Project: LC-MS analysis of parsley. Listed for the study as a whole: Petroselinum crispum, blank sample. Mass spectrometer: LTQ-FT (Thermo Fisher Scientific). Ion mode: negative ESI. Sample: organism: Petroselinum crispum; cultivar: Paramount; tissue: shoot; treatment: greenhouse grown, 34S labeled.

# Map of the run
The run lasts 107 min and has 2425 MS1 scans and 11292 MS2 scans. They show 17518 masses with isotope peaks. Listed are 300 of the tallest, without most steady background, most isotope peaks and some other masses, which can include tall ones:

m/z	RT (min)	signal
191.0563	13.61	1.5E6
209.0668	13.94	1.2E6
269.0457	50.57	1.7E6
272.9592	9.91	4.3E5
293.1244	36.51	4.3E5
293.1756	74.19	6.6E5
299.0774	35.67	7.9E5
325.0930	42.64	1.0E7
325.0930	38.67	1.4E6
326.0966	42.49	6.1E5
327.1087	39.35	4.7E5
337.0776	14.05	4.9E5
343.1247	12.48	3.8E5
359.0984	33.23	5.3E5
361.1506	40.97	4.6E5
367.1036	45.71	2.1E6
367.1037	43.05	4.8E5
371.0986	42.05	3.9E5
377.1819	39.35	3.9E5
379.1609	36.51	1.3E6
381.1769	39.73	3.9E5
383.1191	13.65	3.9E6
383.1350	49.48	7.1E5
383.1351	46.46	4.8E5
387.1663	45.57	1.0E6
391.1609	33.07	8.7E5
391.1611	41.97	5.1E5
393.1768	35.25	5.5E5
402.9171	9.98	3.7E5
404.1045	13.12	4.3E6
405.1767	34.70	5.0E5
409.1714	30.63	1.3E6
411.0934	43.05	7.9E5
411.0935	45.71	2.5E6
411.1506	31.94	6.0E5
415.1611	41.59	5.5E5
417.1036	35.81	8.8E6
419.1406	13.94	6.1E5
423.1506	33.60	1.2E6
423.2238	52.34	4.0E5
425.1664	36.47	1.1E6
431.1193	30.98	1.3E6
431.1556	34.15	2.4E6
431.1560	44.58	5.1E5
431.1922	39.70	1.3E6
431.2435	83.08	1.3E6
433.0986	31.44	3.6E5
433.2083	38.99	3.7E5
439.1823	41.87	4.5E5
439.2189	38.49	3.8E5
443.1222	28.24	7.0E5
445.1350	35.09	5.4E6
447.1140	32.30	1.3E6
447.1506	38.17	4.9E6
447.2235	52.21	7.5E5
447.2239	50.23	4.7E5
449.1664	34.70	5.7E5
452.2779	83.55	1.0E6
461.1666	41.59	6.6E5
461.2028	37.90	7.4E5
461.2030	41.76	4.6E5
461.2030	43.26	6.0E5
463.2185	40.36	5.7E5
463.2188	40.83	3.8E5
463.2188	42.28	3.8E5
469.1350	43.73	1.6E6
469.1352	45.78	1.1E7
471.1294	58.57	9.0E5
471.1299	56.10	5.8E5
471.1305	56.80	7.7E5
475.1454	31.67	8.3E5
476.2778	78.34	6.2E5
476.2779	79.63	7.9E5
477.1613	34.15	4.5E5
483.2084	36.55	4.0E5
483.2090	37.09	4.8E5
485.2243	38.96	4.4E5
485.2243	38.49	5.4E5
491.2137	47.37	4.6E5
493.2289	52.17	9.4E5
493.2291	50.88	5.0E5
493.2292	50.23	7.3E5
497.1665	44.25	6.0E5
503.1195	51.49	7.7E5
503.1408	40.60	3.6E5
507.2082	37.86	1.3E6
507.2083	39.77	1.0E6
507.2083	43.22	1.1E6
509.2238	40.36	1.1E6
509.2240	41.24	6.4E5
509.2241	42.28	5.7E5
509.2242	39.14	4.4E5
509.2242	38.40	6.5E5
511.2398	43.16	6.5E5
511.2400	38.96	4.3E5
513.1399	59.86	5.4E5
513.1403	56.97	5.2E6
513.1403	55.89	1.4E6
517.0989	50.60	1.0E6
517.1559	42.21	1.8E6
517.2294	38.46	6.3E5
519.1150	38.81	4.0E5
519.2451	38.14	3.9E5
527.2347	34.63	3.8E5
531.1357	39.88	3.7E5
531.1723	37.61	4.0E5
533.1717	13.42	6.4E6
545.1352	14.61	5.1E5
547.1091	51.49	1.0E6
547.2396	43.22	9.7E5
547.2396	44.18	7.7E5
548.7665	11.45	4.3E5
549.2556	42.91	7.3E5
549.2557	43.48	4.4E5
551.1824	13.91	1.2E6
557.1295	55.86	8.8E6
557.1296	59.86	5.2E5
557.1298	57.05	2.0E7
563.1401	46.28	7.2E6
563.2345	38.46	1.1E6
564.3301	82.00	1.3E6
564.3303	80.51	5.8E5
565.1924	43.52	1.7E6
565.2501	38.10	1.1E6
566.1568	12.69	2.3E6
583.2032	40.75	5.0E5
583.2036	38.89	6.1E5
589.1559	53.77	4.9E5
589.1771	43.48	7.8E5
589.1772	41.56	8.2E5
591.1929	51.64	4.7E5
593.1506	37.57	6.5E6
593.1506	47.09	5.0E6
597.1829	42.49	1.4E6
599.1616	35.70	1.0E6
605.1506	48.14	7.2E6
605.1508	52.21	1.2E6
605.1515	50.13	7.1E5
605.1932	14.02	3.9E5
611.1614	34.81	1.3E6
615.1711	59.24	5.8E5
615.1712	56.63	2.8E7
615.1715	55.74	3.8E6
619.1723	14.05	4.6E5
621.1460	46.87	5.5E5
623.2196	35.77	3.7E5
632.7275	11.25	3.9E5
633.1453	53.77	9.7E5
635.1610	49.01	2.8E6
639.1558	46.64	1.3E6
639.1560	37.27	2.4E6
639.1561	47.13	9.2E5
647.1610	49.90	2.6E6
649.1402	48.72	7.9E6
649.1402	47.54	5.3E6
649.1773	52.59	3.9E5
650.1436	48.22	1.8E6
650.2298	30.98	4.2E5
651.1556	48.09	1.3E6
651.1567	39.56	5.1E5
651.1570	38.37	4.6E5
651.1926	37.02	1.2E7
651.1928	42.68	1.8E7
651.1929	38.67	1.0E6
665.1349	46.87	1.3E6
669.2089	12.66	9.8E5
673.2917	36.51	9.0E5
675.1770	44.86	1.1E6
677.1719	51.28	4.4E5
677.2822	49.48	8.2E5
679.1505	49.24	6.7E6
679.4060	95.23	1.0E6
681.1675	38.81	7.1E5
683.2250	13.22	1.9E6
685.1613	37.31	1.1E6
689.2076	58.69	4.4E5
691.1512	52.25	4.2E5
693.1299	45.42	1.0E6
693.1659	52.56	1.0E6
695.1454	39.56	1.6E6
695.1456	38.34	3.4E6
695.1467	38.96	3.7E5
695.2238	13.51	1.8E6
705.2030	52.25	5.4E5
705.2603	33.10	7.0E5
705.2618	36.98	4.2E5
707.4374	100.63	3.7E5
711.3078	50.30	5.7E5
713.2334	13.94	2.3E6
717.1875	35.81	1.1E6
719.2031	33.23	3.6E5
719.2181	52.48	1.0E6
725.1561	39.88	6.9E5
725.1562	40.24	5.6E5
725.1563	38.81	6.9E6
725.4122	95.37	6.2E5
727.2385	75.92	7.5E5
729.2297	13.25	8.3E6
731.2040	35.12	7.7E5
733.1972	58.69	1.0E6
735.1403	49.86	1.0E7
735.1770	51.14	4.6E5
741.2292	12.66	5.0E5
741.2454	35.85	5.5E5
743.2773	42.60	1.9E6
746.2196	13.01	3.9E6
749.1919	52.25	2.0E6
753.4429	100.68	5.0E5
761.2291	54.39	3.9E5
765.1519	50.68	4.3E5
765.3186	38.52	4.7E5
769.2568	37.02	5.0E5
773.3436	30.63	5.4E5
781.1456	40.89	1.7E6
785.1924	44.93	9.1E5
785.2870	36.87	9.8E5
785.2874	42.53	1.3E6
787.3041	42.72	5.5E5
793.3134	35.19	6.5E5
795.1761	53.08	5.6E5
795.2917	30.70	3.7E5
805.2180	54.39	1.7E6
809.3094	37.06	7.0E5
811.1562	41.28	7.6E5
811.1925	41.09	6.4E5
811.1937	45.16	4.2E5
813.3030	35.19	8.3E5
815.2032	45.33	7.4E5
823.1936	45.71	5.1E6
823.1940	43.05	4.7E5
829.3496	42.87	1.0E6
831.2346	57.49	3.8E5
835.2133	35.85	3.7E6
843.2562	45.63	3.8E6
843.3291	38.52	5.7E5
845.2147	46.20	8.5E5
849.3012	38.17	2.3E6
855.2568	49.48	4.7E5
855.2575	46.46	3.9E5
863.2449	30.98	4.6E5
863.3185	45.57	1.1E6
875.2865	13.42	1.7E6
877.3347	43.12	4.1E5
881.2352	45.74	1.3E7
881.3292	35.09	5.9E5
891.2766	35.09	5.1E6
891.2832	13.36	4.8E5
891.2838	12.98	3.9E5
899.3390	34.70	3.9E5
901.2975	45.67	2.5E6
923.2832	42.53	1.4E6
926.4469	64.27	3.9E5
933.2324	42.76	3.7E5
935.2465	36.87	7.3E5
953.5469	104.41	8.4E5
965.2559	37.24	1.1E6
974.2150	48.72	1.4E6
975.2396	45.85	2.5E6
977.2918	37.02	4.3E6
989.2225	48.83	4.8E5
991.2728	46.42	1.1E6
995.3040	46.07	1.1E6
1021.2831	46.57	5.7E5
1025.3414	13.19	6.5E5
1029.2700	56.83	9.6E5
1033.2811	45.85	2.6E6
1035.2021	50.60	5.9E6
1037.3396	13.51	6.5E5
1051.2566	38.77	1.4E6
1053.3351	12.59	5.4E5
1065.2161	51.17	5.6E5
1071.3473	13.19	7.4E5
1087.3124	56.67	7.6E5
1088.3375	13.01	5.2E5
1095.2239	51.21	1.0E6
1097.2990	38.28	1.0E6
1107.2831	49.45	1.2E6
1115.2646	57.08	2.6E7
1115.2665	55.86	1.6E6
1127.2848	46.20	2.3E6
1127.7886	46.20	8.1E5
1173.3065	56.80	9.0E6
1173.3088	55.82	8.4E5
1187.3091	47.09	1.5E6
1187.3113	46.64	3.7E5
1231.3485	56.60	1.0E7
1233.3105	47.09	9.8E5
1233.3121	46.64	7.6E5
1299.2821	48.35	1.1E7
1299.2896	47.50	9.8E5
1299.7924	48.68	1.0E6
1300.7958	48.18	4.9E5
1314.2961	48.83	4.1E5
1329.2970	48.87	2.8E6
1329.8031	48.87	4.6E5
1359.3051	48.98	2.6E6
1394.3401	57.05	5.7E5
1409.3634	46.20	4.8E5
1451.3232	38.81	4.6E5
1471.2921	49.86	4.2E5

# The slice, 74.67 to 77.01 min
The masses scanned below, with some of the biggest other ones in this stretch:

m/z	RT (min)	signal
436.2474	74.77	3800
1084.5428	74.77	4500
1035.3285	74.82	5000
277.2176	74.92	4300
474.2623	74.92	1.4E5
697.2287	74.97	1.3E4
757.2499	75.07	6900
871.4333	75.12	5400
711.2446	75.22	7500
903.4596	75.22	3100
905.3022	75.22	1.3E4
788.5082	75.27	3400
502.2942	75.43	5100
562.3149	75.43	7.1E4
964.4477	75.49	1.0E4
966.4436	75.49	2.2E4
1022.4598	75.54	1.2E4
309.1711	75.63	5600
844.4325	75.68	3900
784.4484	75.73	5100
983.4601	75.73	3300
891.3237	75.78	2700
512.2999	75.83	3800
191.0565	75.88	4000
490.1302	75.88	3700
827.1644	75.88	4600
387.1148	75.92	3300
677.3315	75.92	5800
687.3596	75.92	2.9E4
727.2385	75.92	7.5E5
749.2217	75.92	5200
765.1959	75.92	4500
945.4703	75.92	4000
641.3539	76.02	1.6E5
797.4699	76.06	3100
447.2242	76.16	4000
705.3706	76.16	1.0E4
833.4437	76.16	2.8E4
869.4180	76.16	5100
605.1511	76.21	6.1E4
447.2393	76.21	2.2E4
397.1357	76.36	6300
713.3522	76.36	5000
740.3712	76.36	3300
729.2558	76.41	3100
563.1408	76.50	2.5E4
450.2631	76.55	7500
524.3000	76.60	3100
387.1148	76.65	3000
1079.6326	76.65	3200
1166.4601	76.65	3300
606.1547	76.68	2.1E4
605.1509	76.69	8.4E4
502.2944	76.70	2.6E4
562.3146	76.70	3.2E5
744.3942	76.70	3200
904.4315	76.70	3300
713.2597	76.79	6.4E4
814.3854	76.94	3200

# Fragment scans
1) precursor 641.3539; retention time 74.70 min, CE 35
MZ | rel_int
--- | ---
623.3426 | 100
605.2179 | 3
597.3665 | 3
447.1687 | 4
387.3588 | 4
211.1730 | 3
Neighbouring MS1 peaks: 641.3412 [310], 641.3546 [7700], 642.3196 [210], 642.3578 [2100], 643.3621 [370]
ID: Neutral losses: H2O to 623.3426. Ranked ion formulas (unconfirmed): C34H49N4O8- 0.11. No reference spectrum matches.

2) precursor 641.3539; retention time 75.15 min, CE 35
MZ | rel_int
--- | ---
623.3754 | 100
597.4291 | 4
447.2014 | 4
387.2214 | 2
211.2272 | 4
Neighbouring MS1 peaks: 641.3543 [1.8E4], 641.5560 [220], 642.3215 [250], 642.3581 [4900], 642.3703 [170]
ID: Tentative composition C33H53O12-. A better scan would help confirm this. Some main peaks are unassigned, so the spectrum may be mixed.

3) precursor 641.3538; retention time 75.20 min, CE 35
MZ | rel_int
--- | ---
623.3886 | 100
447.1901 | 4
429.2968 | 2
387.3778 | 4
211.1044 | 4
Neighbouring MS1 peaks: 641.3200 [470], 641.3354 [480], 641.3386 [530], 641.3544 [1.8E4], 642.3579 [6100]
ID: Tentative composition C33H53O12-. A better scan would help confirm this. Some main peaks are unassigned, so the spectrum may be mixed.

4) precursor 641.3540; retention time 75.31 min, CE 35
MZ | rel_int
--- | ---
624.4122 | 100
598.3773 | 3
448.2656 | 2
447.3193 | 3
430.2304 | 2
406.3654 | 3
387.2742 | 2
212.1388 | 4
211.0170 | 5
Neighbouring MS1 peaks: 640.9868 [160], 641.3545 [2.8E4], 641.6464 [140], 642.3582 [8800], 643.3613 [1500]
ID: Tentative composition C33H53O12-. A better scan would help confirm this. Some main peaks are unassigned, so the spectrum may be mixed.

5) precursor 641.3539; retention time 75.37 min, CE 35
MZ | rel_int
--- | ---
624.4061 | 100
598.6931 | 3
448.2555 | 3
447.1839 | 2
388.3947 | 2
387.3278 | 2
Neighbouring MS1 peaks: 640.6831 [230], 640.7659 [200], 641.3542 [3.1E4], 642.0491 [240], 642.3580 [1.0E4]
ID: Tentative composition C33H53O12-. A better scan would help confirm this. Some main peaks are unassigned, so the spectrum may be mixed.

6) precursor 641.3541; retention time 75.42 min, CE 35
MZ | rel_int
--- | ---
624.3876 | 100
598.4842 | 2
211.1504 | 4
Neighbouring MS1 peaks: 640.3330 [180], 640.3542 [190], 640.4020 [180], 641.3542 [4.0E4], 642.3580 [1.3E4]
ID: Tentative composition C33H53O12-. A better scan would help confirm this. Some main peaks are unassigned, so the spectrum may be mixed.

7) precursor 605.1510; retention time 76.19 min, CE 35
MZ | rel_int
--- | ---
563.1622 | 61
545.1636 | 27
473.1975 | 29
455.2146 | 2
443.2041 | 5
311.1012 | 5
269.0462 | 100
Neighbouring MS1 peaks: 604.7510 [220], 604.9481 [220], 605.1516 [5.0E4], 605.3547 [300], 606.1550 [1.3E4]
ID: Tentative composition C28H29O15-.

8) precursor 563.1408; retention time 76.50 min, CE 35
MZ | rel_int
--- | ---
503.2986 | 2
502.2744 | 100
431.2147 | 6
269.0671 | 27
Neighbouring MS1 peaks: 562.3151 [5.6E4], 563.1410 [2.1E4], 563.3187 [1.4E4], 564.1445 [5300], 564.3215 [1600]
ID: Tentative composition C26H27O14-. Some main peaks are unassigned, so the spectrum may be mixed.

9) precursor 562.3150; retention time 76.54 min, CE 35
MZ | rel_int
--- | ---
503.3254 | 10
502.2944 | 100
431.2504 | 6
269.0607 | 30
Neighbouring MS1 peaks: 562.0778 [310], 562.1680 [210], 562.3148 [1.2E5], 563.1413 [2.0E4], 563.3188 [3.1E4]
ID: Tentatively the lipid LPC 18:3 or its isomer PC O-18:3 (C26H48NO7P, [M+HCOO]-). Estimated probability 0.58.
Annotated peaks:
  502.2944 = C25H45NO7P-

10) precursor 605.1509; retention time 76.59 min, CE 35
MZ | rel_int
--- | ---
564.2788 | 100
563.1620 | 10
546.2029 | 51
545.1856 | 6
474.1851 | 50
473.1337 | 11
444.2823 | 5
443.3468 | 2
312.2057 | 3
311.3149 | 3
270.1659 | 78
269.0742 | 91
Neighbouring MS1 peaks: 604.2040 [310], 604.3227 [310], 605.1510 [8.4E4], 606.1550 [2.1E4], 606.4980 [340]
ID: Ion formula C28H29O15-; adduct and structure open. A better scan would help confirm this. Some main peaks are unassigned, so the spectrum may be mixed.

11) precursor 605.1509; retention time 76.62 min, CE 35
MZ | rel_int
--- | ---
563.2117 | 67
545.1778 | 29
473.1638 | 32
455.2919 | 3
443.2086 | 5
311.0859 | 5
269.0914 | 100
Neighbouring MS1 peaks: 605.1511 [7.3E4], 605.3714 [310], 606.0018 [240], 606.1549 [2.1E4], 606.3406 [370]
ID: Ion formula C28H29O15-; adduct and structure open. A better scan would help confirm this. Some main peaks are unassigned, so the spectrum may be mixed.

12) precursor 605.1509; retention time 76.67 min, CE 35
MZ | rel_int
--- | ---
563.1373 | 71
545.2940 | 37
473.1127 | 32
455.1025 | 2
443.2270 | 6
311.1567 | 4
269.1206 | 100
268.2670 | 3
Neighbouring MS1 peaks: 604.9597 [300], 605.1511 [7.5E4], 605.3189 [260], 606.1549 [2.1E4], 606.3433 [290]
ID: Ion formula C28H29O15-; adduct and structure open. A better scan would help confirm this.

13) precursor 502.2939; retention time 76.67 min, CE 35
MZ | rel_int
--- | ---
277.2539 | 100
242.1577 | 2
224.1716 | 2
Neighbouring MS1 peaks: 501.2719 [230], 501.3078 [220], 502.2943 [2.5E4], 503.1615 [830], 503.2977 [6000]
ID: Tentative composition C25H45NO7P-. A better scan would help confirm this. Estimated probability 0.74.
Annotated peaks:
  277.2539 = C19H33O-
Structure candidates for C25H46NO7P [M-H]-, most likely first:
  CCC=CCC=CCC=CCCCCCCCC(=O)OCC(O)COP(=O)(O)OCCN(C)C 0.11
  none of these 0.89

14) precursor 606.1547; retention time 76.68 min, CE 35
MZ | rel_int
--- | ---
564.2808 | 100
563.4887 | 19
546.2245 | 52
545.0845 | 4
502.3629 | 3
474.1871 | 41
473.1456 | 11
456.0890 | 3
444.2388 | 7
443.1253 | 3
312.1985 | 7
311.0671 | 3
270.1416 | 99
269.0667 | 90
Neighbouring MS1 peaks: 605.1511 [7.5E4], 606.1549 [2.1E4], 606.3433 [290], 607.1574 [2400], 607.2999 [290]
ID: Tentative composition C28H29O15-. The selected precursor is its M+1 isotope peak.

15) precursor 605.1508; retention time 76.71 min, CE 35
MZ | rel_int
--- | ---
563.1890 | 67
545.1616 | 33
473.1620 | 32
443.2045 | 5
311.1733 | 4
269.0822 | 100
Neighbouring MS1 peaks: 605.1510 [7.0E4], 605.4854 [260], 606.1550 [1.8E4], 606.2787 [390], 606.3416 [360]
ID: Ion formula C28H29O15-; adduct and structure open. A better scan would help confirm this.

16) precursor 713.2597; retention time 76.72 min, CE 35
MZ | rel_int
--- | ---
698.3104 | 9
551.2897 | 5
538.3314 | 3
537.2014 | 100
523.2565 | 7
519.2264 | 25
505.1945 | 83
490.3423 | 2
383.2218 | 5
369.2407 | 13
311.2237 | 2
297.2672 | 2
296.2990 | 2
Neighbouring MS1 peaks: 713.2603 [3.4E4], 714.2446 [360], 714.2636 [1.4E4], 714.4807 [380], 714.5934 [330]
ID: Ion formula C40H41O12-; adduct and structure open. A better scan would help confirm this.

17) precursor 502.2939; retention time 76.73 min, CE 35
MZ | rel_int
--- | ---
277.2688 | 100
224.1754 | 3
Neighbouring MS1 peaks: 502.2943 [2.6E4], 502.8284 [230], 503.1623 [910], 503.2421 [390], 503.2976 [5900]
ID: Tentative composition C25H45NO7P-. A better scan would help confirm this.

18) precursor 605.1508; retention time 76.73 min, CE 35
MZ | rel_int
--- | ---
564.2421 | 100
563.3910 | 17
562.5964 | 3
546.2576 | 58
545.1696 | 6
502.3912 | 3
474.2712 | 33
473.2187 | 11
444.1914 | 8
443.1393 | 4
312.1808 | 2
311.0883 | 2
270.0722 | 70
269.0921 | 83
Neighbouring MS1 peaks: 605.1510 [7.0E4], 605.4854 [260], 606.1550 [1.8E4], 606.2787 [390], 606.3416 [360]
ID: Ion formula C28H29O15-; adduct and structure open. A better scan would help confirm this. Some main peaks are unassigned, so the spectrum may be mixed.

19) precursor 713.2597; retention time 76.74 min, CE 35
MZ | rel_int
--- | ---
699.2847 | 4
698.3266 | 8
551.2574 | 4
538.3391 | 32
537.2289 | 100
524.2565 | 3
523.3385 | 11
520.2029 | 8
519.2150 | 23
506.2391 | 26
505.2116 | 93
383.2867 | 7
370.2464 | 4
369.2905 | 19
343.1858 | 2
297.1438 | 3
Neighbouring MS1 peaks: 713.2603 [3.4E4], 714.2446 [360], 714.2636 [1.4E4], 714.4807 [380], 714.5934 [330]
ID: Ion formula C40H41O12-; adduct and structure open. A better scan would help confirm this.

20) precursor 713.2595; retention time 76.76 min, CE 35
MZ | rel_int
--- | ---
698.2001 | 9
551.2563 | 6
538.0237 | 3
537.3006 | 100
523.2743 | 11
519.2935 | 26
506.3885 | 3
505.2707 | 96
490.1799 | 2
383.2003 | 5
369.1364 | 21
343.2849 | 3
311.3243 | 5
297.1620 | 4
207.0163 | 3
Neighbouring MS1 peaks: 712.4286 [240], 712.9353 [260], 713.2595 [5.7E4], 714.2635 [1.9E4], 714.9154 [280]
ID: Ion formula C40H41O12-; adduct and structure open. A better scan would help confirm this.

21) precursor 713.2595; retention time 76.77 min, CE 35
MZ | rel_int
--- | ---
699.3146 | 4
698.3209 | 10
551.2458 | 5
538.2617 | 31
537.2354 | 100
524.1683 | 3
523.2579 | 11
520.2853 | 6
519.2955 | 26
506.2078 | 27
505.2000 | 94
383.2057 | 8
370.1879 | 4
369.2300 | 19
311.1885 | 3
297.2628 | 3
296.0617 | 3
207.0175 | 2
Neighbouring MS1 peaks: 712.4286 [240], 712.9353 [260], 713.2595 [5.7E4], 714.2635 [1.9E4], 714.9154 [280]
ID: Ion formula C40H41O12-; adduct and structure open. A better scan would help confirm this.

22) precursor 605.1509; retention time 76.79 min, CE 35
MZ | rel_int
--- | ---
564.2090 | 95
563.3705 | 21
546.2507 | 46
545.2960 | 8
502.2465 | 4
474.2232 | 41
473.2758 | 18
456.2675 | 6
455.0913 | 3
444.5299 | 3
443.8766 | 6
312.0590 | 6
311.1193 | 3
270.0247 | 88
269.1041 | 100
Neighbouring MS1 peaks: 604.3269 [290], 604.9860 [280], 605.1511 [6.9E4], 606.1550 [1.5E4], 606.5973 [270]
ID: Ion formula C28H29O15-; adduct and structure open. A better scan would help confirm this. Some main peaks are unassigned, so the spectrum may be mixed.

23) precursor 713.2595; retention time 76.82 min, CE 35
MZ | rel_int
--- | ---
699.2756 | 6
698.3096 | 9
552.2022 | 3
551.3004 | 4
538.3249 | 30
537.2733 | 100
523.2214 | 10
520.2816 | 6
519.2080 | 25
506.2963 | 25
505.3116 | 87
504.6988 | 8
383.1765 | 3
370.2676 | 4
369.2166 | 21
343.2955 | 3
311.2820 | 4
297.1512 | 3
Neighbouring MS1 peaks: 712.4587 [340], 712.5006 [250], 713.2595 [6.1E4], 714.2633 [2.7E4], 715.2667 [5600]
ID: Ion formula C40H41O12-; adduct and structure open. A better scan would help confirm this. Some main peaks are unassigned, so the spectrum may be mixed.

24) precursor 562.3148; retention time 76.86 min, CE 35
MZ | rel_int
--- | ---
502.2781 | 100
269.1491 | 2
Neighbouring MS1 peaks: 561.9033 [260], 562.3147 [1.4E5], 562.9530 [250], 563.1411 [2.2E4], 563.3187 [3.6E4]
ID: Tentative composition C27H49NO9P-. This ion alone may not settle the call. Some main peaks are unassigned, so the spectrum may be mixed.

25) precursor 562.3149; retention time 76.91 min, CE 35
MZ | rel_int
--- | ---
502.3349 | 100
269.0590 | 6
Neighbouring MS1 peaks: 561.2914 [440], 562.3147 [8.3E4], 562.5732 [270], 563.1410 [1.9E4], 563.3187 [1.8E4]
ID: Tentative composition C27H49NO9P-. This ion alone may not settle the call.

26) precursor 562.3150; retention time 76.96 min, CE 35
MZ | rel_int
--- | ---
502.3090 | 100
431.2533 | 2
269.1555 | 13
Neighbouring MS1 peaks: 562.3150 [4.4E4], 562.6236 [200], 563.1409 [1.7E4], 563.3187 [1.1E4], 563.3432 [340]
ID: Tentative composition C27H49NO9P-. This ion alone may not settle the call.

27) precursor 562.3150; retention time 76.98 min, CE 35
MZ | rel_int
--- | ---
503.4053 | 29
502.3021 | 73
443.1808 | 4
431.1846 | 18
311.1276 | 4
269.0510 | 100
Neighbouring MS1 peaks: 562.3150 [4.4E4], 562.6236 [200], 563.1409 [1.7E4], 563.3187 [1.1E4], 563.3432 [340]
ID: Tentative composition C27H49NO9P-.

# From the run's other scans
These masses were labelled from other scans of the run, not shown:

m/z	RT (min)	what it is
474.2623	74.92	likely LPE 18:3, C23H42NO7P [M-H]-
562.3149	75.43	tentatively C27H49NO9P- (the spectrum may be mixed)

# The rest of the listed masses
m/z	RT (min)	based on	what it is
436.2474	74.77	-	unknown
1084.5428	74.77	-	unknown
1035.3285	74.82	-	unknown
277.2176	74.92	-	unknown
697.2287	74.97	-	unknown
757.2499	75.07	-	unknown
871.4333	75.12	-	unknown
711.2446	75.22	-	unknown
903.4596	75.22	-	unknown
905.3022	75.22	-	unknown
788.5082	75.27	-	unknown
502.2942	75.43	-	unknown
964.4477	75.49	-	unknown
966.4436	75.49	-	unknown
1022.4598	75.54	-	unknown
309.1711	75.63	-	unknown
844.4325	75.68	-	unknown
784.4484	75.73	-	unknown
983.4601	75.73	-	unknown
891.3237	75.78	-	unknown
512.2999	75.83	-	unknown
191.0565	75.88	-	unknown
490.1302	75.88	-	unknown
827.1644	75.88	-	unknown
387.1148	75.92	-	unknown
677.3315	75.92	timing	probably [M+Cl]- of the molecule that gives 641.3539 (tentatively C33H54O12)
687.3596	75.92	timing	probably [M+HCOO]- of the molecule that gives 641.3539 (tentatively C33H54O12)
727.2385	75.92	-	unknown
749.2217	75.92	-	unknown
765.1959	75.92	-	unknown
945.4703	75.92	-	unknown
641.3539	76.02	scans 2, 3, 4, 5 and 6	tentatively C33H53O12- (the spectrum may be mixed), which with 687.3596 and 677.3315 fits [M-H]- of C33H54O12
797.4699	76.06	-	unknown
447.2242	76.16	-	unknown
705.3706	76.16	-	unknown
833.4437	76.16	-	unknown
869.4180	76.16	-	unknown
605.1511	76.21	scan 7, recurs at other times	tentatively C28H29O15- (perhaps background, or a peak's tail)
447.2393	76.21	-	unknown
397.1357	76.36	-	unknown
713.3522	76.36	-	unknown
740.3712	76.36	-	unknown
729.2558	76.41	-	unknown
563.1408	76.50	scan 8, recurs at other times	tentatively C26H27O14- (the spectrum may be mixed) (perhaps background, or a peak's tail)
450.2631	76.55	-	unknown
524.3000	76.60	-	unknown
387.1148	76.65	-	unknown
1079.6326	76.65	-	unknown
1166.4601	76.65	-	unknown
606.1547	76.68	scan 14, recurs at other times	perhaps an isotope peak of C28H29O15- (perhaps background, or a peak's tail)
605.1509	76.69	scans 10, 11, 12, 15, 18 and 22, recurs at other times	probably C28H29O15- (the spectrum may be mixed) (perhaps background, or a peak's tail)
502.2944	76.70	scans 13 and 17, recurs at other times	tentatively C25H45NO7P- (perhaps background, or a peak's tail)
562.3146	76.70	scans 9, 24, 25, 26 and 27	tentatively LPC 18:3 or its isomer PC O-18:3, C26H48NO7P [M+HCOO]-
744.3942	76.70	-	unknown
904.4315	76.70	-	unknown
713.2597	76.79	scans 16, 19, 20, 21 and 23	probably C40H41O12-
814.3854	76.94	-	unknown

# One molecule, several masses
- At 76.02 min, 3 masses probably come from one molecule, C33H54O12: 641.3539 [M-H]-, 687.3596 [M+HCOO]- and 677.3315 [M+Cl]-.